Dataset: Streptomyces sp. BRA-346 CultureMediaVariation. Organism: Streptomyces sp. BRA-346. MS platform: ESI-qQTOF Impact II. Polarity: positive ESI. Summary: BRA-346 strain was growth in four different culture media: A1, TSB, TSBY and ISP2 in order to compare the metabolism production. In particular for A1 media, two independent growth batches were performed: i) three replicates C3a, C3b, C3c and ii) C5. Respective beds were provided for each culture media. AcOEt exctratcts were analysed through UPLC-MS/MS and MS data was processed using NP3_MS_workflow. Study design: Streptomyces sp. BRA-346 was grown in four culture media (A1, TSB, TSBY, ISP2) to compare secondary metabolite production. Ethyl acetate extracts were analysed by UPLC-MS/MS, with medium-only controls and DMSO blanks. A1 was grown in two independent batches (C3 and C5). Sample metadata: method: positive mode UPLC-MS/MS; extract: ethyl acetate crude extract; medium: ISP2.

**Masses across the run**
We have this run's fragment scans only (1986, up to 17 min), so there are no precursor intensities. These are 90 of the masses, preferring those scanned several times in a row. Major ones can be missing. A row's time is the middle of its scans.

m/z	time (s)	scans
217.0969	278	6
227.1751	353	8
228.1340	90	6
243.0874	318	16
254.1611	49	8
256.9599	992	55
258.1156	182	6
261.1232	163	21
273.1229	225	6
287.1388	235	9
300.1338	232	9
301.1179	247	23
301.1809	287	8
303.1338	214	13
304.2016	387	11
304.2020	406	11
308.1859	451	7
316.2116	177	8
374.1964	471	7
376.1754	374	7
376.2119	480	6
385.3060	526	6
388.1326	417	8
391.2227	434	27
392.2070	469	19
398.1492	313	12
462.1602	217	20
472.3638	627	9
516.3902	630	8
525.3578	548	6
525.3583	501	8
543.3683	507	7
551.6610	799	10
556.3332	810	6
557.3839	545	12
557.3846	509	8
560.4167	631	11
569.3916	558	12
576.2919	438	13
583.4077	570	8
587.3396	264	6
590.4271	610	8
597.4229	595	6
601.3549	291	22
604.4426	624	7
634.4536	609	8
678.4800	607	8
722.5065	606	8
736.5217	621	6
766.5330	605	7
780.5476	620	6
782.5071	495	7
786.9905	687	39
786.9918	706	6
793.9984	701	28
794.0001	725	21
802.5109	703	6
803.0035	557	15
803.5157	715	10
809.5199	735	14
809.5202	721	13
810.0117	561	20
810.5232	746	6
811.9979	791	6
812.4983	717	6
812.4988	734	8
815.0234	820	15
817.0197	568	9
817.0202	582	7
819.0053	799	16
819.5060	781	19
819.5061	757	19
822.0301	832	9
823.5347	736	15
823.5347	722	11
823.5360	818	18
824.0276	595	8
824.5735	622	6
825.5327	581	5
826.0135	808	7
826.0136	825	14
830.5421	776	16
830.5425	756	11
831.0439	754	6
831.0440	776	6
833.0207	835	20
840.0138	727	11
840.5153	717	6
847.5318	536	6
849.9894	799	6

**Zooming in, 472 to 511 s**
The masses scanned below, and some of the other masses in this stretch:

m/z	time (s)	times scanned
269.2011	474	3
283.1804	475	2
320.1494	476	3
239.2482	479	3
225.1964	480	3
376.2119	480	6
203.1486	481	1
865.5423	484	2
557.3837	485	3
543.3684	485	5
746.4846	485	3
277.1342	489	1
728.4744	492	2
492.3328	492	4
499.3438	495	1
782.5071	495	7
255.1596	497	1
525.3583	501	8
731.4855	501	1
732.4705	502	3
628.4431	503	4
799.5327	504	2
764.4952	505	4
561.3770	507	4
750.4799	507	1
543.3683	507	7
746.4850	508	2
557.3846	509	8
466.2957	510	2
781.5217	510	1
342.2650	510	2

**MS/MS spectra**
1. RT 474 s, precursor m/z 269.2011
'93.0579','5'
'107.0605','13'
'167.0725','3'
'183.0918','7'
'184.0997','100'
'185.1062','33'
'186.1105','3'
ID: [M+H]+ of 6PPD (C18H24N2); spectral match. CC(C)CC(C)Nc1ccc(Nc2ccccc2)cc1.
Peak assignments: 107.0605 C6H7N2+; 183.0918 C12H11N2+ (loss of C6H14); 184.0997 C12H12N2+•; 185.1062 C12H13N2+ (loss of C6H12)

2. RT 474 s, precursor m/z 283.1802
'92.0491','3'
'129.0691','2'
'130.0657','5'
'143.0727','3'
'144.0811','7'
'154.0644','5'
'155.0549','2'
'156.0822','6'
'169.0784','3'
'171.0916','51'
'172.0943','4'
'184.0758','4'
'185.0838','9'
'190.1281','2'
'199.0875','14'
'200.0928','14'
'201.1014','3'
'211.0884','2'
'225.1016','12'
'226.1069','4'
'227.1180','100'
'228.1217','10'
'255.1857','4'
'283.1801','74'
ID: Ion C18H23N2O+, likely [M+H]+ of C18H22N2O; structure open. (p = 0.81).
Peak assignments: 130.0657 C9H8N+; 144.0811 C10H10N+; 154.0644 C11H8N+; 171.0916 C11H11N2+; 199.0875 C12H11N2O+ (loss of C6H12); 225.1016 C14H13N2O+ (loss of C4H10); 227.1180 C14H15N2O+ (loss of C4H8); 255.1857 C17H23N2+ (loss of CO); 283.1801 C18H23N2O+ precursor

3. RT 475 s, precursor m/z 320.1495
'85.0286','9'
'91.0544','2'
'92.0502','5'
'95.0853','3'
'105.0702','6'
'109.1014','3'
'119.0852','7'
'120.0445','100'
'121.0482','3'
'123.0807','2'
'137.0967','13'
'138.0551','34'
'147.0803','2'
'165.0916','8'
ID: Tentative composition C17H22NO5+. (p = 0.59).
Peak assignments: 85.0286 C4H5O2+; 92.0502 C6H6N+; 105.0702 C8H9+; 119.0852 C9H11+; 120.0445 C7H6NO+; 137.0967 C9H13O+; 138.0551 C7H8NO2+; 165.0916 C10H13O2+

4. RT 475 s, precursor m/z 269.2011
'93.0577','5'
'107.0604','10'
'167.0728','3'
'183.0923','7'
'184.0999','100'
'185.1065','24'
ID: Level 2: 6PPD | C18H24N2 | [M+H]+ | CC(C)CC(C)Nc1ccc(Nc2ccccc2)cc1.
Peak assignments: 107.0604 C6H7N2+; 183.0923 C12H11N2+ (loss of C6H14); 184.0999 C12H12N2+•; 185.1065 C12H13N2+ (loss of C6H12)

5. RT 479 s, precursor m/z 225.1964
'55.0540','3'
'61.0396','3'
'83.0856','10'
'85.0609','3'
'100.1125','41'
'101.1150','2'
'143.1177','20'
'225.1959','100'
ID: [M+H]+ of C13H24N2O: Dicyclohexylurea, O=C(NC1CCCCC1)NC1CCCCC1. (p = 0.98). Class: Organic carbonic acids and derivatives.
Peak assignments: 55.0540 C4H7+; 83.0856 C6H11+; 100.1125 C6H14N+; 143.1177 C7H15N2O+ (loss of C6H10); 225.1959 C13H25N2O+ precursor
Ranked candidates for C13H24N2O [M+H]+: 0.98 Dicyclohexylurea, O=C(NC1CCCCC1)NC1CCCCC1; 0.02 none of these

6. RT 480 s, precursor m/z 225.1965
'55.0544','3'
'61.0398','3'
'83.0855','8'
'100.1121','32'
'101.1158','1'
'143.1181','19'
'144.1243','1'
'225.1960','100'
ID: [M+H]+ of C13H24N2O: Dicyclohexylurea, O=C(NC1CCCCC1)NC1CCCCC1. (p = 0.98). Class: Organic carbonic acids and derivatives.
Peak assignments: 55.0544 C4H7+; 83.0855 C6H11+; 100.1121 C6H14N+; 143.1181 C7H15N2O+ (loss of C6H10); 225.1960 C13H25N2O+ precursor
Ranked candidates for C13H24N2O [M+H]+: 0.98 Dicyclohexylurea, O=C(NC1CCCCC1)NC1CCCCC1; 0.02 none of these

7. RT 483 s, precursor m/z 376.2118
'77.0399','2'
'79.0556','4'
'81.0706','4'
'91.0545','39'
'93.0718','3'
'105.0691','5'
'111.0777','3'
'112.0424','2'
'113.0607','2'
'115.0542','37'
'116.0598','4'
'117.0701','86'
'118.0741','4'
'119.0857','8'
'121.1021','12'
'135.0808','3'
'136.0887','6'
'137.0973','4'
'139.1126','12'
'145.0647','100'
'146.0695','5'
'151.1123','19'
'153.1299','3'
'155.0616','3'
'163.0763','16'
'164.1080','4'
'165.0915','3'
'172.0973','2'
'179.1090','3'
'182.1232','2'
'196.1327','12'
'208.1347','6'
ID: Tentative composition C21H30NO5+. (p = 0.59).
Peak assignments: 91.0545 C7H7+; 105.0691 C8H9+; 115.0542 C9H7+; 117.0701 C9H9+; 119.0857 C9H11+; 121.1021 C9H13+; 139.1126 C9H15O+; 145.0647 C10H9O+; 151.1123 C10H15O+; 163.0763 C10H11O2+; 164.1080 C10H14NO+; 196.1327 C11H18NO2+

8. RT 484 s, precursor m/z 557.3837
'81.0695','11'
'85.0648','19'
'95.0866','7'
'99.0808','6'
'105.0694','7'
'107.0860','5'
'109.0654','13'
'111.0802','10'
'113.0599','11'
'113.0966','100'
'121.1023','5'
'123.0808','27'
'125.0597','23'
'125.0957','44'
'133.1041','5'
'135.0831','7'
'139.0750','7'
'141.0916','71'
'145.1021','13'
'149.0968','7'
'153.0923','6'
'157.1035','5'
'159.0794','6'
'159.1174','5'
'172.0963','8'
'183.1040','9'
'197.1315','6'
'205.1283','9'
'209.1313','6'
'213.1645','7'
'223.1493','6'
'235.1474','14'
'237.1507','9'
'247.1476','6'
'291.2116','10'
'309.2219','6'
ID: Composition C34H53O6+; not identified further. (p = 0.93).
Peak assignments: 81.0695 C6H9+; 85.0648 C5H9O+; 99.0808 C6H11O+; 105.0694 C8H9+; 107.0860 C8H11+; 109.0654 C7H9O+; 111.0802 C7H11O+; 113.0599 C6H9O2+; 113.0966 C7H13O+; 121.1023 C9H13+; 123.0808 C8H11O+; 125.0597 C7H9O2+; 125.0957 C8H13O+; 139.0750 C8H11O2+; 141.0916 C8H13O2+; 145.1021 C11H13+; 149.0968 C10H13O+; 159.0794 C11H11O+; 159.1174 C12H15+; 197.1315 C15H17+; 209.1313 C16H17+; 213.1645 C16H21+; 223.1493 C17H19+; 235.1474 C18H19+; 247.1476 C19H19+; 291.2116 C22H27+; 309.2219 C22H29O+

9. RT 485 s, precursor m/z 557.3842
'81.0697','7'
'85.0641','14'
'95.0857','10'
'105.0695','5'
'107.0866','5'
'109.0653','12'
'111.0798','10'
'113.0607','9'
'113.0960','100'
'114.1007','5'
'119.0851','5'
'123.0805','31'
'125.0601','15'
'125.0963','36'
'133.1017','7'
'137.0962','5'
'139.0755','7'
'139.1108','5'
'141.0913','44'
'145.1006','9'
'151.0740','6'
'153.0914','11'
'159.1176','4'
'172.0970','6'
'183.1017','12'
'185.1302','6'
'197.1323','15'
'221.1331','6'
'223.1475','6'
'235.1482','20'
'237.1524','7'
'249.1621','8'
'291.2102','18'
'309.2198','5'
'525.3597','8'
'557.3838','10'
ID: Composition C34H53O6+; not identified further. (p = 0.93).
Peak assignments: 81.0697 C6H9+; 85.0641 C5H9O+; 95.0857 C7H11+; 105.0695 C8H9+; 107.0866 C8H11+; 109.0653 C7H9O+; 111.0798 C7H11O+; 113.0607 C6H9O2+; 113.0960 C7H13O+; 119.0851 C9H11+; 123.0805 C8H11O+; 125.0601 C7H9O2+; 125.0963 C8H13O+; 133.1017 C10H13+; 137.0962 C9H13O+; 139.0755 C8H11O2+; 139.1108 C9H15O+; 141.0913 C8H13O2+; 145.1006 C11H13+; 153.0914 C9H13O2+; 159.1176 C12H15+; 183.1017 C10H15O3+; 197.1323 C15H17+; 221.1331 C17H17+; 223.1475 C17H19+; 235.1482 C18H19+; 291.2102 C22H27+; 309.2198 C22H29O+; 525.3597 C33H49O5+ (loss of CH4O); 557.3838 C34H53O6+ precursor

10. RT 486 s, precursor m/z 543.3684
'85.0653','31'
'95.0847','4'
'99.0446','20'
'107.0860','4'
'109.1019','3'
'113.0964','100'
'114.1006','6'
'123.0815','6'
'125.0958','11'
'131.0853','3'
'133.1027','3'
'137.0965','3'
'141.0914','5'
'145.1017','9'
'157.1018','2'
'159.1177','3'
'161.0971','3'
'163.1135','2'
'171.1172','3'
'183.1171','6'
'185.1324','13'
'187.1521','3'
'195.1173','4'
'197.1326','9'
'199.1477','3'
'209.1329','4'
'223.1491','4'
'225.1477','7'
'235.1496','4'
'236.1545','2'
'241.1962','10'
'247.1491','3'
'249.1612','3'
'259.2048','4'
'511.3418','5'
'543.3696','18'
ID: Ranked ion formulas (unconfirmed): C33H51O6+, score 0.52. If C33H51O6+: assigned ions: 511.3418 C32H47O5+, 259.2048 C18H27O+, 241.1962 C18H25+, 225.1477 C13H21O3+, 223.1491 C17H19+, 209.1329 C16H17+, 197.1326 C15H17+, 195.1173 C15H15+, 185.1324 C14H17+, 183.1171 C14H15+, 145.1017 C11H13+, 141.0914 C8H13O2+, 125.0958 C8H13O+, 123.0815 C8H11O+, 113.0964 C7H13O+, 99.0446 C5H7O2+, 85.0653 C5H9O+.

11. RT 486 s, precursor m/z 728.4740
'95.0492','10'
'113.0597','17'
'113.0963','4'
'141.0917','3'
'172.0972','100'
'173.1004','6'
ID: Ranked ion formulas (unconfirmed): C39H70NO9S+, score 0.14.

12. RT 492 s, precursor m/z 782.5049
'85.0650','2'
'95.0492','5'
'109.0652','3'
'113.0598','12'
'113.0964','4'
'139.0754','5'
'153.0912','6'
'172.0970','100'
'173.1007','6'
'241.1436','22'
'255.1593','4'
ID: Tentative composition C42H72NO12+. Another ion of the same compound would help confirm this. (p = 0.86).
Peak assignments: 95.0492 C6H7O+; 113.0598 C6H9O2+; 113.0964 C7H13O+; 139.0754 C8H11O2+; 153.0912 C9H13O2+; 172.0970 C8H14NO3+; 241.1436 C13H21O4+; 255.1593 C14H23O4+

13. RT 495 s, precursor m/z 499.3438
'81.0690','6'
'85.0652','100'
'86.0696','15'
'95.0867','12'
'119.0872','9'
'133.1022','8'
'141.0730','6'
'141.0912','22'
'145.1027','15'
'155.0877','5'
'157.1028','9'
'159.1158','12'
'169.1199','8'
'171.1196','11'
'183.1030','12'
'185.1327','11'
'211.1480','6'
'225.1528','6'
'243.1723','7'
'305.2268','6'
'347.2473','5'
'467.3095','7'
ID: Fragments with one fitting formula: 133.1022 C10H13+, 85.0652 C5H9O+.

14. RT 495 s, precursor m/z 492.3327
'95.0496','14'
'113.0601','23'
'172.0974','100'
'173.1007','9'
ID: Fragments with one fitting formula: 172.0974 C8H14NO3+, 113.0601 C6H9O2+, 95.0496 C6H7O+.

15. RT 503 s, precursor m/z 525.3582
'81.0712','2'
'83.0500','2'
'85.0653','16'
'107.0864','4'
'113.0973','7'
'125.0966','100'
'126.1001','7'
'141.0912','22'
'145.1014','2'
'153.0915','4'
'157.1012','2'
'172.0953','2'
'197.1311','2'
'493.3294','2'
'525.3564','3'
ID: Tentative composition C33H49O5+. Another ion of the same compound would help confirm this. (p = 0.88).
Peak assignments: 85.0653 C5H9O+; 125.0966 C8H13O+; 141.0912 C8H13O2+; 525.3564 C33H49O5+ precursor

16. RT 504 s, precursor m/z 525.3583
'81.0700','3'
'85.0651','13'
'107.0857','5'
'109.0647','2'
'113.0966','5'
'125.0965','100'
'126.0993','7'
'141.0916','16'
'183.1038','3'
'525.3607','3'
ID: Tentative composition C33H49O5+. Another ion of the same compound would help confirm this. (p = 0.87).
Peak assignments: 85.0651 C5H9O+; 107.0857 C8H11+; 113.0966 C7H13O+; 125.0965 C8H13O+; 141.0916 C8H13O2+; 525.3607 C33H49O5+ precursor

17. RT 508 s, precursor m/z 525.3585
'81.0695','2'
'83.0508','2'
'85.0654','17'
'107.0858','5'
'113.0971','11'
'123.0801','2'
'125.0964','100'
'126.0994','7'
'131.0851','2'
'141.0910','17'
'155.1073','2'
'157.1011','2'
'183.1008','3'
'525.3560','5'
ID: Tentative composition C33H49O5+. Another ion of the same compound would help confirm this. (p = 0.86).
Peak assignments: 85.0654 C5H9O+; 107.0858 C8H11+; 113.0971 C7H13O+; 125.0964 C8H13O+; 141.0910 C8H13O2+; 525.3560 C33H49O5+ precursor

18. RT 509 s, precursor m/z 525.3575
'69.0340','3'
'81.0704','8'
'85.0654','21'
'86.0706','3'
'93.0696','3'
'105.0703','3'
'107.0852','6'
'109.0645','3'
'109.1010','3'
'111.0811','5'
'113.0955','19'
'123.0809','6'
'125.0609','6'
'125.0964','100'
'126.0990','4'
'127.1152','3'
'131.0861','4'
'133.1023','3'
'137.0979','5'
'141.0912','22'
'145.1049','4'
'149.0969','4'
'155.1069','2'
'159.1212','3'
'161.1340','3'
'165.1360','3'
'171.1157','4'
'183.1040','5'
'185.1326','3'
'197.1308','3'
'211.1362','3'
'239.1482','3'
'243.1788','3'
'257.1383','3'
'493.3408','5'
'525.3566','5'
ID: Tentative composition C33H49O5+. Another ion of the same compound would help confirm this. (p = 0.89).
Peak assignments: 81.0704 C6H9+; 85.0654 C5H9O+; 107.0852 C8H11+; 111.0811 C7H11O+; 113.0955 C7H13O+; 123.0809 C8H11O+; 125.0964 C8H13O+; 131.0861 C10H11+; 141.0912 C8H13O2+; 149.0969 C10H13O+; 525.3566 C33H49O5+ precursor

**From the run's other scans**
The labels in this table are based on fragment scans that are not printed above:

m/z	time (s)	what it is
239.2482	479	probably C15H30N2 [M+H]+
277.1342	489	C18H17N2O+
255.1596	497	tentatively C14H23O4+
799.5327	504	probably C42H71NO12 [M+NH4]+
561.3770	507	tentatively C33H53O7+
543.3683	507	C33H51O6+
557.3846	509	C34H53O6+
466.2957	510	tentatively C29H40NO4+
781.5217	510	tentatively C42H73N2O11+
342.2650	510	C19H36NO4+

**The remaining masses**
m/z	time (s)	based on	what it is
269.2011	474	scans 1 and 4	putatively 6PPD, C18H24N2 [M+H]+, usually a lab contaminant
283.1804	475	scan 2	probably C18H22N2O [M+H]+
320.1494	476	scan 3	tentatively C17H22NO5+
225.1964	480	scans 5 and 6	Dicyclohexylurea, C13H24N2O [M+H]+, usually a lab contaminant
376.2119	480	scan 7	tentatively C21H30NO5+
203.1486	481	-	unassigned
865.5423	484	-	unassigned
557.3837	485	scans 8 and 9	C34H53O6+
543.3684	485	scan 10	unassigned
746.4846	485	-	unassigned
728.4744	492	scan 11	unassigned
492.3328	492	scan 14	unassigned
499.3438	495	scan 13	unassigned
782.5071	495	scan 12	tentatively C42H72NO12+
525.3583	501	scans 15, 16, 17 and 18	tentatively C33H49O5+
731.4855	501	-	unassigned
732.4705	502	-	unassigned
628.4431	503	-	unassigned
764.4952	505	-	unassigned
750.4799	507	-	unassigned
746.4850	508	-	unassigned